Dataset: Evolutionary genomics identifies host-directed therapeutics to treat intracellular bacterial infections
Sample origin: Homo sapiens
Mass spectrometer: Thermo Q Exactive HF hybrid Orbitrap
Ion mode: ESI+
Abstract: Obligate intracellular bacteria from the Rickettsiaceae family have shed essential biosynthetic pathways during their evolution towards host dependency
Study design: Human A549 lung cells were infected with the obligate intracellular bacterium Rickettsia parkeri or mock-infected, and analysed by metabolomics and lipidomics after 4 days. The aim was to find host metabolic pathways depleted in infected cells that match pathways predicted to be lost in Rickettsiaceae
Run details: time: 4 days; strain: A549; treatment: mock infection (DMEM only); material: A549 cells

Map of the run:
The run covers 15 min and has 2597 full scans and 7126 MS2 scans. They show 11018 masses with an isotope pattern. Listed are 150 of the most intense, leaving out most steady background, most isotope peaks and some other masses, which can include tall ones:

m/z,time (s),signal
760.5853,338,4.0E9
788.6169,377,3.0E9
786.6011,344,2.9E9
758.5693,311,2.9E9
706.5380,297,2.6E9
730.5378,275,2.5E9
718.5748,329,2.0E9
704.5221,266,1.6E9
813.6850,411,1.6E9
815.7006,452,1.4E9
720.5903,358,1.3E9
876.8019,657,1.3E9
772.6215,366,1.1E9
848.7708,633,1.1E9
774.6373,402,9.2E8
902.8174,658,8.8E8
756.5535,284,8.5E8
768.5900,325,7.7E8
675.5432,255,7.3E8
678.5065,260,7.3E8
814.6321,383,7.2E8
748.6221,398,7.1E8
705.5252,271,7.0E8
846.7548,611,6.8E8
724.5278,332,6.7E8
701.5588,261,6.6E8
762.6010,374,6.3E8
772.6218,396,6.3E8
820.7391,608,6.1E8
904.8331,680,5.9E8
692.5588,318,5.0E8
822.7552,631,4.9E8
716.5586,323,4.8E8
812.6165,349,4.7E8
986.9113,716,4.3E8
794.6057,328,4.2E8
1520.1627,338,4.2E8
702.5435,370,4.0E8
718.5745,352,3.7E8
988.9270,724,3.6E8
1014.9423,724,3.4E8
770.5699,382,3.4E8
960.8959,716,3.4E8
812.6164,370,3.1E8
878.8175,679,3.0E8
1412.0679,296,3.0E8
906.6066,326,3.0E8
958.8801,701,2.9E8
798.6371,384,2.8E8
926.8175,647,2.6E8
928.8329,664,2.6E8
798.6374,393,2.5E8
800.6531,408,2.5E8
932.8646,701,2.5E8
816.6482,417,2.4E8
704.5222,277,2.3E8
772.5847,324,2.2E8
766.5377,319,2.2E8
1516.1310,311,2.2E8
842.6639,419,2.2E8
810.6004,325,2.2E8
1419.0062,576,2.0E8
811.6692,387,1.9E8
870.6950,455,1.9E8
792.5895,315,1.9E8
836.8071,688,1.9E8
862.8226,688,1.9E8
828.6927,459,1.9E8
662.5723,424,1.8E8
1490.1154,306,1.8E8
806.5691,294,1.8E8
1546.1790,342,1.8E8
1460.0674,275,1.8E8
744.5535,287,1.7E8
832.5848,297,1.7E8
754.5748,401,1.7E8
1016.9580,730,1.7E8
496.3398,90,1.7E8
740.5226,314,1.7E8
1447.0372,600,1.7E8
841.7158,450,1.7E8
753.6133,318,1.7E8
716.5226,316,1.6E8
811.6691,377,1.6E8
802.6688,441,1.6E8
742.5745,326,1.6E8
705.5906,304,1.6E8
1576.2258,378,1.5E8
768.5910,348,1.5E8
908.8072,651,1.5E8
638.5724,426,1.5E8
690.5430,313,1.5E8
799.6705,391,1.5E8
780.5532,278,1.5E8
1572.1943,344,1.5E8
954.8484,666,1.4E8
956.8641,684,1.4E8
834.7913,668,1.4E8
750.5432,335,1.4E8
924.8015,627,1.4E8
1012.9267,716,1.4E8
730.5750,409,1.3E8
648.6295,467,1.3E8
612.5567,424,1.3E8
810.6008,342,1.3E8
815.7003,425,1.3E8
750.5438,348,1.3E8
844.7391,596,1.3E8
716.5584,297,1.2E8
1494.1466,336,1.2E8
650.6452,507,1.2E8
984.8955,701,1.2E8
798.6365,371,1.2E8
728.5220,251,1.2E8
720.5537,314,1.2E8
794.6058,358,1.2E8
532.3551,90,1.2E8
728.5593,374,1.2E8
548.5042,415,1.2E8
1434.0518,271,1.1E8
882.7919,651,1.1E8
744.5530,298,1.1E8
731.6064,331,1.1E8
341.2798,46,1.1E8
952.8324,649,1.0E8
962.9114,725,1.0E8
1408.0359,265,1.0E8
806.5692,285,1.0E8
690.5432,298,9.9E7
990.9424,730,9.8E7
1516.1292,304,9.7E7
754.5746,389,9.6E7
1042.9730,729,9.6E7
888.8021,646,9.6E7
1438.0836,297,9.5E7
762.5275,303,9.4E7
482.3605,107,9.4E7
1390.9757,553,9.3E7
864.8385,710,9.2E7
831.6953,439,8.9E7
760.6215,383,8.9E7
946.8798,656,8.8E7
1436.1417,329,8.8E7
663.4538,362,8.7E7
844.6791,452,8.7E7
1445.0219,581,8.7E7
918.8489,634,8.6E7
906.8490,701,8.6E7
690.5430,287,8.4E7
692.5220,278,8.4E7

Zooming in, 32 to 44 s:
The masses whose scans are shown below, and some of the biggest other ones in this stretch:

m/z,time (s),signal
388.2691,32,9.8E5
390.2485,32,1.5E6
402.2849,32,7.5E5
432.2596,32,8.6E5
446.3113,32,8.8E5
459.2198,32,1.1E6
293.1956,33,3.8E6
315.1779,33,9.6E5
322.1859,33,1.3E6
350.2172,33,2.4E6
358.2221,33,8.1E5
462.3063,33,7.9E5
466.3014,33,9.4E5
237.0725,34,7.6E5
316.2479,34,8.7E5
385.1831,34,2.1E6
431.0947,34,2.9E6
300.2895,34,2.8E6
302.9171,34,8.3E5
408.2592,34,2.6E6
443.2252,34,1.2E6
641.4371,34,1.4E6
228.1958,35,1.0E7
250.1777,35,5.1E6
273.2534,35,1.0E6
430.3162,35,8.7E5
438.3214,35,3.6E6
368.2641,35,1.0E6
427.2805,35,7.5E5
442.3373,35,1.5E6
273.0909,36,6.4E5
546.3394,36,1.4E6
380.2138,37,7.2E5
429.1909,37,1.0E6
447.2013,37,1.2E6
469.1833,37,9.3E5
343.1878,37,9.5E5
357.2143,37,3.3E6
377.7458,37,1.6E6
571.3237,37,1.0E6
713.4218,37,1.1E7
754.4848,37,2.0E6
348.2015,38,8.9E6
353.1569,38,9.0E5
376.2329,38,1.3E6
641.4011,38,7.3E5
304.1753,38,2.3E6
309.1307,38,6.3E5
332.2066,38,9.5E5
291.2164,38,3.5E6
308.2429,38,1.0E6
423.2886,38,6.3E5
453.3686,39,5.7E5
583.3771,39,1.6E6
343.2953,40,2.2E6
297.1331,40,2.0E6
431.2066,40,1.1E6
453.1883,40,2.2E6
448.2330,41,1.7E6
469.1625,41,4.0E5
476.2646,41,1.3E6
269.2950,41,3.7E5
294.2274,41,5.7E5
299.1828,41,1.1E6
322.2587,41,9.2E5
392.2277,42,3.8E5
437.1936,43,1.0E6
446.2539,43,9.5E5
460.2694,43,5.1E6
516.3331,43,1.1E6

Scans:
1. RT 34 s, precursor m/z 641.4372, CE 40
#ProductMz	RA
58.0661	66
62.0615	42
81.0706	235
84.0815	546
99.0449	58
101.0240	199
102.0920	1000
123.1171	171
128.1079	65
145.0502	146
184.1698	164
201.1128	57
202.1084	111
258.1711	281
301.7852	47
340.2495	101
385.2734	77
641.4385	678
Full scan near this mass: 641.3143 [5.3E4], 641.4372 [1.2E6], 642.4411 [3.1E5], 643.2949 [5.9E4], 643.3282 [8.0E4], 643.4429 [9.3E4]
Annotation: By mass alone: 123.1171 C9H15+, 102.0920 C5H12NO+, 101.0240 C4H5O3+, 84.0815 C5H10N+, 81.0706 C6H9+. Commonly read as 84.0815 (lysine or pipecolate immonium), though other structures fit. Candidate ion formulas, none certain: C34H61N2O9+ 0.49.

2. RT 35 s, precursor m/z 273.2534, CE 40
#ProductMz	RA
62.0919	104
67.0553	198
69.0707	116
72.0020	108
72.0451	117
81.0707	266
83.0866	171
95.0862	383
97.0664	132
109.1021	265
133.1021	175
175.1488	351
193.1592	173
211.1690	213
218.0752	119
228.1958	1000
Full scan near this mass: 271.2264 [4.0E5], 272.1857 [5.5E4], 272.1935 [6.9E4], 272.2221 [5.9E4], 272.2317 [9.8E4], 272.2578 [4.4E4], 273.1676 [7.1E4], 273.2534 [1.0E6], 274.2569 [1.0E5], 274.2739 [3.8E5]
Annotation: Precursor loses C2H7N to 228.1958. Tentative composition C15H33N2O2+. This ion alone may not settle the call.

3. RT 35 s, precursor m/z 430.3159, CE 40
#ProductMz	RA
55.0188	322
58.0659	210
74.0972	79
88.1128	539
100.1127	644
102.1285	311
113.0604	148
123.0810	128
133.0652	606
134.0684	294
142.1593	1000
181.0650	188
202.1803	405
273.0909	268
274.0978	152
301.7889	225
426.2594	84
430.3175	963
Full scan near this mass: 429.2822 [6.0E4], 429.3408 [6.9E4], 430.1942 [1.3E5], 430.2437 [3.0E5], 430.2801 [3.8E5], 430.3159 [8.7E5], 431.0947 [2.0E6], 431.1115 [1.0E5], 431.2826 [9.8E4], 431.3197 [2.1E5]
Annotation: By mass alone: 133.0652 C9H9O+, 102.1285 C6H16N+, 100.1127 C6H14N+, 88.1128 C5H14N+, 58.0659 C3H8N+.

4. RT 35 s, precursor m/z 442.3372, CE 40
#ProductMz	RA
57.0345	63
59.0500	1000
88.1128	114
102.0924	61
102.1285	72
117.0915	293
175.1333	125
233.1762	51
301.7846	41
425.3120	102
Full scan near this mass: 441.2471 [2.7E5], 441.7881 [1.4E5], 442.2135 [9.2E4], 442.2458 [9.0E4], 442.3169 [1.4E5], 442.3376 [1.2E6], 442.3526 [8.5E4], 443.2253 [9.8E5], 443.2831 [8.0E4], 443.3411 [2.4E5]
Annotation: [M+NH4]+ of C21H44O8, probably PPG (7), CC(O)COC(C)COC(C)COC(C)COC(C)COC(C)COC(C)CO. (p = 0.83). Class: Organooxygen compounds.
Candidates for C21H44O8 [M+NH4]+, with the chance of each: PPG (7), CC(O)COC(C)COC(C)COC(C)COC(C)COC(C)COC(C)CO: 0.83; CC(O)COCC(C)OCC(C)OCC(C)OCC(C)OCC(C)OCC(C)O: 0.03; something else: 0.14

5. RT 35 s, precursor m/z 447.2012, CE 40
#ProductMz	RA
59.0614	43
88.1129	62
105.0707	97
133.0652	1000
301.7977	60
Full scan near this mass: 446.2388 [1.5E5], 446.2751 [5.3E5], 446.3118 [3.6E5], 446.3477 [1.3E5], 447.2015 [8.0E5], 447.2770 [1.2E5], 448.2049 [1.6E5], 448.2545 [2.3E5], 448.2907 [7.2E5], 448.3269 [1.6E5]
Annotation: Ion C24H31O8+, likely [M+H]+ of C24H30O8; structure open. (p = 0.83) Class: Benzene and substituted derivatives. A better scan would help confirm this.

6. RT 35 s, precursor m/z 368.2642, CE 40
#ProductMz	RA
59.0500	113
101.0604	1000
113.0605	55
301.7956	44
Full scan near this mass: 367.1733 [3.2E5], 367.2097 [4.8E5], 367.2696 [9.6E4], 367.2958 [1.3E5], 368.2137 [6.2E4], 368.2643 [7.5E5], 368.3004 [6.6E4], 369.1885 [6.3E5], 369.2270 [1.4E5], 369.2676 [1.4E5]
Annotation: Tentative composition C17H38NO7+. (p = 0.68)

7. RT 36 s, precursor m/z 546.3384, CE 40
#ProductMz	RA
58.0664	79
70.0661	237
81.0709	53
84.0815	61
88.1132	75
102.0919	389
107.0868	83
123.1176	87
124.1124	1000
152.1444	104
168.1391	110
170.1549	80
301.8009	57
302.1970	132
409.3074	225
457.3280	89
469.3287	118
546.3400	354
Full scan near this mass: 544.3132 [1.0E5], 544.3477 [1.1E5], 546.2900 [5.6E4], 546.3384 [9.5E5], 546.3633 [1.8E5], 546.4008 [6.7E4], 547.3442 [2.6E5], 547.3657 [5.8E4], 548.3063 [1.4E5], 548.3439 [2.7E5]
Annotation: By mass alone: 168.1391 C10H18NO+, 152.1444 C10H18N+, 124.1124 C8H14N+, 102.0919 C5H12NO+, 70.0661 C4H8N+. Commonly read as 70.0661 (proline immonium), though other structures fit.

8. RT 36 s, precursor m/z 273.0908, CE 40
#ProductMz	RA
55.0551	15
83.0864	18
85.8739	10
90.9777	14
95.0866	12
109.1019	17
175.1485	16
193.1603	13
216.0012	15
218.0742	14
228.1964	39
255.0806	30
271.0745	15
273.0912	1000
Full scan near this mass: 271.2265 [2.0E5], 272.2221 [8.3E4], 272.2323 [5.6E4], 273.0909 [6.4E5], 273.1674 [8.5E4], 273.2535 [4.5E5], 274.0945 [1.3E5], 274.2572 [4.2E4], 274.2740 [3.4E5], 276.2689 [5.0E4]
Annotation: Tentative composition C19H13O2+. A better scan would help confirm this.

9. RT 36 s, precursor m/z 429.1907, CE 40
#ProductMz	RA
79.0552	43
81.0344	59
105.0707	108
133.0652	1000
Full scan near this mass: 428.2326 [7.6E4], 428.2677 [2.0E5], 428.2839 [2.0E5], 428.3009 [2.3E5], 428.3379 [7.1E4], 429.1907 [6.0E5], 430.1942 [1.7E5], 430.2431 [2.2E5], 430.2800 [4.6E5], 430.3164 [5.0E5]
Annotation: Tentative composition C24H29O7+. (p = 0.83)

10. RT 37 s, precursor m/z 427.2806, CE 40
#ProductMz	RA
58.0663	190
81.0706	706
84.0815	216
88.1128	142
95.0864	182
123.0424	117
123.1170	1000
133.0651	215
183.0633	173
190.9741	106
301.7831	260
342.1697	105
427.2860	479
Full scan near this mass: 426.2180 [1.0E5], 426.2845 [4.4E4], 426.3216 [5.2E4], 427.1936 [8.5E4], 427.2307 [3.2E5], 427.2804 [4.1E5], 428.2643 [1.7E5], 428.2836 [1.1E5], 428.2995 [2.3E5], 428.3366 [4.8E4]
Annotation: Ion C22H39N2O6+, likely [M+H]+ of C22H38N2O6; structure open. A better scan would help confirm this. (p = 0.71)

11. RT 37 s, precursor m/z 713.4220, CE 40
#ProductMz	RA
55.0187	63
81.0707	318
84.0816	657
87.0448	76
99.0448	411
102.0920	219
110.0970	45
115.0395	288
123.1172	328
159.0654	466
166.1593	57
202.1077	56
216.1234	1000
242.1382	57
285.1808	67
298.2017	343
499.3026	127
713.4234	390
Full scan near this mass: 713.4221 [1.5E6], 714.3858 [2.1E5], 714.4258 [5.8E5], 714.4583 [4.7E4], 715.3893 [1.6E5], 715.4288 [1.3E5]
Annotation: Tentative composition C36H61N2O12+. (p = 0.67)

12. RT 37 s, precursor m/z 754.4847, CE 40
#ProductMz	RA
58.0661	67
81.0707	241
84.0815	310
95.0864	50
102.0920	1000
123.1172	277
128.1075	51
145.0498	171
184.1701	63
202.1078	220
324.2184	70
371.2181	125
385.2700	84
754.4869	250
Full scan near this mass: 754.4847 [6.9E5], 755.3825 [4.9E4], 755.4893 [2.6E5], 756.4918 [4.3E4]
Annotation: By mass alone: 128.1075 C7H14NO+, 123.1172 C9H15+, 102.0920 C5H12NO+, 84.0815 C5H10N+, 81.0707 C6H9+. Commonly read as 84.0815 (lysine or pipecolate immonium), though other structures fit.

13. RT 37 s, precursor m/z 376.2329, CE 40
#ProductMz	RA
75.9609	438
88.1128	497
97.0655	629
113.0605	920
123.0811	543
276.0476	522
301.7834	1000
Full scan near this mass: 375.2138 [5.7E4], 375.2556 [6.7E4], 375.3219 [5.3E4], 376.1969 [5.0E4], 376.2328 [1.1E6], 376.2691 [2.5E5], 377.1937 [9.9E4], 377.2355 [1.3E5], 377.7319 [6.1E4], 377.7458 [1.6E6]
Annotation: Composition C18H34NO7+; not identified further. A better scan would help confirm this. (p = 0.94)

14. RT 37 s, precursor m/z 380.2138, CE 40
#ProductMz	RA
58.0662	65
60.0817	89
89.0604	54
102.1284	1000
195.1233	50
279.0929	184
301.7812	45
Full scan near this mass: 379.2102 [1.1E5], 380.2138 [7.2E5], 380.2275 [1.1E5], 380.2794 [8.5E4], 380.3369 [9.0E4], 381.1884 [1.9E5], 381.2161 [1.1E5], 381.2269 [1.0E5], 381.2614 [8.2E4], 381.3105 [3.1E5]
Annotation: By mass alone: 102.1284 C6H16N+, 89.0604 C4H9O2+.

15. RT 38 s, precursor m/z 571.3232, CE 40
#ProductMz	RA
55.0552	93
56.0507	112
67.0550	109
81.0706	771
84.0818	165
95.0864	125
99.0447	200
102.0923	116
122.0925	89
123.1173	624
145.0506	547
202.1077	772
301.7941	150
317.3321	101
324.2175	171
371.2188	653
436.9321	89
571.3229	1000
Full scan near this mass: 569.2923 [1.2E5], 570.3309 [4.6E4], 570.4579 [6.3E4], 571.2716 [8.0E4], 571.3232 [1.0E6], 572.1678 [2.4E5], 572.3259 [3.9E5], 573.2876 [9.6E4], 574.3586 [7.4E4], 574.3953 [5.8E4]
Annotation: By mass alone: 145.0506 C6H9O4+, 123.1173 C9H15+, 99.0447 C5H7O2+, 84.0818 C5H10N+, 81.0706 C6H9+. Commonly read as 84.0818 (lysine or pipecolate immonium), though other structures fit.

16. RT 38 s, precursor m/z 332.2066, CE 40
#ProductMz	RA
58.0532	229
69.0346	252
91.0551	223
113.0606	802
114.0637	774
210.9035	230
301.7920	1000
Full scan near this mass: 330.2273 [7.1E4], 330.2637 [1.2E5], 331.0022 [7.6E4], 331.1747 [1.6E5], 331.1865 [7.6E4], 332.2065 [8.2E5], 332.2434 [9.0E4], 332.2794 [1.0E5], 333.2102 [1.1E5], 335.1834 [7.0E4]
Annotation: Tentative composition C16H30NO6+. This ion alone may not settle the call. Much of the strong signal is not assigned to this ion.

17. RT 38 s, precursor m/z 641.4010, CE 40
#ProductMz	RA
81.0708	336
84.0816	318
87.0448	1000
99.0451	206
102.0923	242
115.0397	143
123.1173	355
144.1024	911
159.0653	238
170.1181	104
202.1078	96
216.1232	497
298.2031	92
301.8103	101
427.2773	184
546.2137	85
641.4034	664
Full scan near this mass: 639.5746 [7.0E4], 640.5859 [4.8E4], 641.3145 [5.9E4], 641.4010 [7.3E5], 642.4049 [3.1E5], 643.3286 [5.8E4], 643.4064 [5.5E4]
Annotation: By mass alone: 144.1024 C7H14NO2+, 123.1173 C9H15+, 87.0448 C4H7O2+, 84.0816 C5H10N+, 81.0708 C6H9+. Commonly read as 84.0816 (lysine or pipecolate immonium), though other structures fit.

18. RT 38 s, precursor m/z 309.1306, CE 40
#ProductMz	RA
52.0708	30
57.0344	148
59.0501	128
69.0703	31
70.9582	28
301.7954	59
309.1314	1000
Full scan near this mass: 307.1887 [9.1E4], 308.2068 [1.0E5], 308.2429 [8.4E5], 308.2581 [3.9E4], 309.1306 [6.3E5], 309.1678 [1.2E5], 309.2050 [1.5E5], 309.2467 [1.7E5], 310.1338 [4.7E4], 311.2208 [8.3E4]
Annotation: By mass alone: 69.0703 C5H9+, 59.0501 C3H7O+, 57.0344 C3H5O+.

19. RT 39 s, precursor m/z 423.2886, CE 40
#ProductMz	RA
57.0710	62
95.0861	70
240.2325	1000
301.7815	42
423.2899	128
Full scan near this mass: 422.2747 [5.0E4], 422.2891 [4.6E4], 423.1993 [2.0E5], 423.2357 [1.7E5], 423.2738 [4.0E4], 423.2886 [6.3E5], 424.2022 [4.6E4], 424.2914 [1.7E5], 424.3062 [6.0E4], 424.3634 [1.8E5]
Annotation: Peaks explained: 95.0861 C7H11+, 57.0710 C4H9+. Composition C20H43N2O5S+; not identified further.

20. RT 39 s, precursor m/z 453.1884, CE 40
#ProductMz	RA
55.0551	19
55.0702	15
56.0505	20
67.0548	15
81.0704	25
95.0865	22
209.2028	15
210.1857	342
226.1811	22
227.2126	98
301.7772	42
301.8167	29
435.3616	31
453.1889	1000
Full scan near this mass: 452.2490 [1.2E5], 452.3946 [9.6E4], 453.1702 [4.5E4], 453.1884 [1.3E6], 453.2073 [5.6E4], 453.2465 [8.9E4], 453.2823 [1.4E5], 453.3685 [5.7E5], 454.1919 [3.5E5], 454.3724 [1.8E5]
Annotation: Composition C24H30NaO7+; not identified further. This ion alone may not settle the call.

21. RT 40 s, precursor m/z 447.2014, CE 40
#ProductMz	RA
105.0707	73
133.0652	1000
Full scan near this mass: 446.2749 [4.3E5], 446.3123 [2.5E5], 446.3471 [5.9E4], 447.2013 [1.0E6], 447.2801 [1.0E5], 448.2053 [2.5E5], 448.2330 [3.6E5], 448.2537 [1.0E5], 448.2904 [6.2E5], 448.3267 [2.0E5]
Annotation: Ion C24H31O8+, likely [M+H]+ of C24H30O8; structure open. (p = 0.80) Class: Benzene and substituted derivatives.

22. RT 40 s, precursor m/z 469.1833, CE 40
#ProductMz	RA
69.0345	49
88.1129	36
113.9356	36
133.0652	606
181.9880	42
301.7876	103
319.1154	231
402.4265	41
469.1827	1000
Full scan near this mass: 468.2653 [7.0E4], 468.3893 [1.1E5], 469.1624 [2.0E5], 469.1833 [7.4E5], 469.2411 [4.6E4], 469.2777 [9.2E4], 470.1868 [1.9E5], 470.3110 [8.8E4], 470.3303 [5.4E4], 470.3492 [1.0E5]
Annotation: Comes out with scan 5, and the two masses fit one molecule, C24H30O8, as [M+H]+ there and [M+Na]+ here. Going by this scan only: By mass alone: 133.0652 C9H9O+, 88.1129 C5H14N+, 69.0345 C4H5O+.

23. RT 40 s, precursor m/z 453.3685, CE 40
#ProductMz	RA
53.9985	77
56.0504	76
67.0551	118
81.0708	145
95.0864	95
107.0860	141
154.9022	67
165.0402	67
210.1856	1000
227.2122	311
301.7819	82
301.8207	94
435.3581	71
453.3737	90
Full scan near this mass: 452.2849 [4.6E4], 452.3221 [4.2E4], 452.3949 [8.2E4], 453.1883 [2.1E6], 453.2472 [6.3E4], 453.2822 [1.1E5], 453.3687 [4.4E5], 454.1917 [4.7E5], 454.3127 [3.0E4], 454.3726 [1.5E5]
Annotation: Fragment formulas: 227.2122 C13H27N2O+, 210.1856 C13H24NO+, 81.0708 C6H9+. Tentative composition C26H49N2O4+. (p = 0.87) The spectrum may be mixed.

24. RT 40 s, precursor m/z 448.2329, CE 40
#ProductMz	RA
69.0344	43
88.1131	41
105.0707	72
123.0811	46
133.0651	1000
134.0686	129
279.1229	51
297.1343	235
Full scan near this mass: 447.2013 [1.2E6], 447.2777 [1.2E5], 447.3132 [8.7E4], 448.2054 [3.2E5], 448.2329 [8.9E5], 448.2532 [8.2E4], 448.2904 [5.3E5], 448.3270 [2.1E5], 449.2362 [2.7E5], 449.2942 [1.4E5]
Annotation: Elutes with scan 20, and the two masses fit one molecule, C24H30O7, as [M+Na]+ there and [M+NH4]+ here. That would make the ion C24H34NO7+.

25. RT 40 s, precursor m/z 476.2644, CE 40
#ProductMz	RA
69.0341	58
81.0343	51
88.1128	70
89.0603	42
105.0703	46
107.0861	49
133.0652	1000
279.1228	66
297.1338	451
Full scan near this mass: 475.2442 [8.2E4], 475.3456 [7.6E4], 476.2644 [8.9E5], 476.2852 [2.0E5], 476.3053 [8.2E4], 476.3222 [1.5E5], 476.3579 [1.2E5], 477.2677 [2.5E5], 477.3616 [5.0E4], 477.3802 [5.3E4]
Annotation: Assigned ions: 133.0652 C9H9O+, 69.0341 C4H5O+. Tentative composition C26H38NO7+. (p = 0.52)

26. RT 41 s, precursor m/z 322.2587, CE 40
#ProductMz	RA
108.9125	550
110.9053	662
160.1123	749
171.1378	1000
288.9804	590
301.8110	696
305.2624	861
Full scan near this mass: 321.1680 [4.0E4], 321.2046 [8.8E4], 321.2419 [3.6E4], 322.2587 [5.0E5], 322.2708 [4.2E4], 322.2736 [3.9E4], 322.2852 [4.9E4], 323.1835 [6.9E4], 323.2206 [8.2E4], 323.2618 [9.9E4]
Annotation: Composition C16H36NO5+; not identified further. A better scan would help confirm this.

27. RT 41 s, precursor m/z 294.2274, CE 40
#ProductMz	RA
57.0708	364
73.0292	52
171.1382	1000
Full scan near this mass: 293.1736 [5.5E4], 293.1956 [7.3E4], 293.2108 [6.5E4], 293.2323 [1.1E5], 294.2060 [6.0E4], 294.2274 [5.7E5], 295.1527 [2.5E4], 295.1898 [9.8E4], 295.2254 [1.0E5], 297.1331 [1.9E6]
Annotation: Ion C14H32NO5+, likely [M+NH4]+ of C14H28O5; structure open. Much of the strong signal is not assigned to this ion.

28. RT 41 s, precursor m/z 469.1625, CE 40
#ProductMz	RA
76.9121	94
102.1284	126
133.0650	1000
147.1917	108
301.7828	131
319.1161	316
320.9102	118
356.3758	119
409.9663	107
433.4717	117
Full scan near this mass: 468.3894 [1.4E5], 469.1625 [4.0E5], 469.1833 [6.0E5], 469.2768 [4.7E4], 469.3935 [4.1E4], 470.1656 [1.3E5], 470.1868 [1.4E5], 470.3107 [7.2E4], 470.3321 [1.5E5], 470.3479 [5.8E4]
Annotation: Appears at about the same time as scan 24, and the two masses fit one molecule, C24H30O7, as [M+NH4]+ there and [M+K]+ here. The ion is then C24H30KO7+.

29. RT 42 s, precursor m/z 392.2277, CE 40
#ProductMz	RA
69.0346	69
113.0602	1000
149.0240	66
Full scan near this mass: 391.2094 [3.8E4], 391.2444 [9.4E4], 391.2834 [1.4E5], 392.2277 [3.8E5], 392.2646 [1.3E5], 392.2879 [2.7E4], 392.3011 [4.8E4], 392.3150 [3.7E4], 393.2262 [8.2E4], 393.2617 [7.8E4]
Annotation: Fragments: 149.0240 C8H5O3+, 113.0602 C6H9O2+, 69.0346 C4H5O+. [M+NH4]+ of C18H30O8; a weak lead is C=C(C)C(=O)OCCOCCOCCOCCOCCOC(=O)C(=C)C or something close to it. (p = 0.52).
Candidates for C18H30O8 [M+NH4]+, with the chance of each: C=C(C)C(=O)OCCOCCOCCOCCOCCOC(=O)C(=C)C: 0.37; something else: 0.63

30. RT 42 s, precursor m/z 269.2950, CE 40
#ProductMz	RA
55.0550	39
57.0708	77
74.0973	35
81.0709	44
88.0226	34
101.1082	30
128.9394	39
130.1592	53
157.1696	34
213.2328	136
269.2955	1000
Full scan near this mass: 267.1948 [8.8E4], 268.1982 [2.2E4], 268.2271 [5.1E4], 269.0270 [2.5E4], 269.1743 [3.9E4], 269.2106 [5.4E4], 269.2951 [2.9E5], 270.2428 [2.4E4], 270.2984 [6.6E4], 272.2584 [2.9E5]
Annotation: Precursor loses C4H8 to 213.2328. Assigned product ions: 130.1592 C8H20N+, 57.0708 C4H9+. Tentative composition C17H37N2+. (p = 0.71)

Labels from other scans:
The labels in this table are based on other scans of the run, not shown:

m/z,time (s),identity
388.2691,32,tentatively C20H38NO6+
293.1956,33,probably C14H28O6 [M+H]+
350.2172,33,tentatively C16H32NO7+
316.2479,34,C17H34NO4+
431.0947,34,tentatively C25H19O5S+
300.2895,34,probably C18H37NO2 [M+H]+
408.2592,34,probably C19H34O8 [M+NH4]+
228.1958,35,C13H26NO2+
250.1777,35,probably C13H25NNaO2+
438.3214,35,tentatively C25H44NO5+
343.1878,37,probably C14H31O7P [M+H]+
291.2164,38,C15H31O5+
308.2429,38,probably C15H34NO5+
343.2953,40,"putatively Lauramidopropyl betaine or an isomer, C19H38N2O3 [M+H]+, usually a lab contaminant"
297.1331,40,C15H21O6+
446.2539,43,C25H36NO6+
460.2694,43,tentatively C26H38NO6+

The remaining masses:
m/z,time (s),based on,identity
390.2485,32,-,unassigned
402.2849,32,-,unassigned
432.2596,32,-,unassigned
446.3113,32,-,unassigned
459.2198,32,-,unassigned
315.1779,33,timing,probably [M+Na]+ of the molecule that gives 293.1956 (C14H28O6)
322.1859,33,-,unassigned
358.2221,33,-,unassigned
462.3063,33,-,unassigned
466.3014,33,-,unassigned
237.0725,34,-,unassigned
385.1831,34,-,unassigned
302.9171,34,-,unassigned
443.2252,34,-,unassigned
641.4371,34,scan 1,unassigned
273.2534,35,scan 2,tentatively C15H33N2O2+
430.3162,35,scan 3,unassigned
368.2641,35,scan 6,tentatively C17H38NO7+
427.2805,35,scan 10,probably C22H38N2O6 [M+H]+
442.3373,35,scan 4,"likely PPG (7), C21H44O8 [M+NH4]+, usually a lab contaminant"
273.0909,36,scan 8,tentatively C19H13O2+
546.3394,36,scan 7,unassigned
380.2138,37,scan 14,unassigned
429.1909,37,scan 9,tentatively C24H29O7+
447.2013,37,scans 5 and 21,probably C24H30O8 [M+H]+
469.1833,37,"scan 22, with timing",probably [M+Na]+ of the molecule that gives 447.2013 (C24H30O8)
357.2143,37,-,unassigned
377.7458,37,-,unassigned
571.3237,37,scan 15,unassigned
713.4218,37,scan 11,tentatively C36H61N2O12+
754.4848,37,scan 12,unassigned
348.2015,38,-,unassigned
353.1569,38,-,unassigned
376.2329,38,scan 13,probably C18H34NO7+
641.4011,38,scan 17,unassigned
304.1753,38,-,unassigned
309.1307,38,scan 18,unassigned
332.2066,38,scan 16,tentatively C16H30NO6+ (the spectrum may be mixed)
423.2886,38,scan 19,probably C20H43N2O5S+
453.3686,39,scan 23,tentatively C26H49N2O4+ (the spectrum may be mixed)
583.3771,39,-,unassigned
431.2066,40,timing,probably [M+H]+ of the molecule that gives 448.2330 (C24H30O7)
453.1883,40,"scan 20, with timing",probably [M+Na]+ of the molecule that gives 448.2330 (C24H30O7)
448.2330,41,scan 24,probably C24H30O7 [M+NH4]+ (the spectrum may be mixed)
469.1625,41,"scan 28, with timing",probably [M+K]+ of the molecule that gives 448.2330 (C24H30O7)
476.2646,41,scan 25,tentatively C26H38NO7+
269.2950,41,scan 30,tentatively C17H37N2+
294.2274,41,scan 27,probably C14H28O5 [M+NH4]+ (the spectrum may be mixed)
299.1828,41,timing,probably [M+Na]+ of the molecule that gives 294.2274 (C14H28O5)
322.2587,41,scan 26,probably C16H36NO5+
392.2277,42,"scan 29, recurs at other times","tentatively C=C(C)C(=O)OCCOCCOCCOCCOCCOC(=O)C(=C)C or an isomer, C18H30O8 [M+NH4]+, usually a lab contaminant (perhaps background, or a peak's tail)"
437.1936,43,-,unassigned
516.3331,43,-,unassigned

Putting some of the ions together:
- At 33 s, 2 masses probably come from one molecule, C14H28O6: 293.1956 [M+H]+ and 315.1779 [M+Na]+.
- At 37 s, 2 masses probably come from one molecule, C24H30O8: 447.2013 [M+H]+ and 469.1833 [M+Na]+.
- At 41 s, 4 masses probably come from one molecule, C24H30O7: 448.2330 [M+NH4]+, 431.2066 [M+H]+, 453.1883 [M+Na]+ and 469.1625 [M+K]+.
- At 41 s, 2 masses probably come from one molecule, C14H28O5: 294.2274 [M+NH4]+ and 299.1828 [M+Na]+.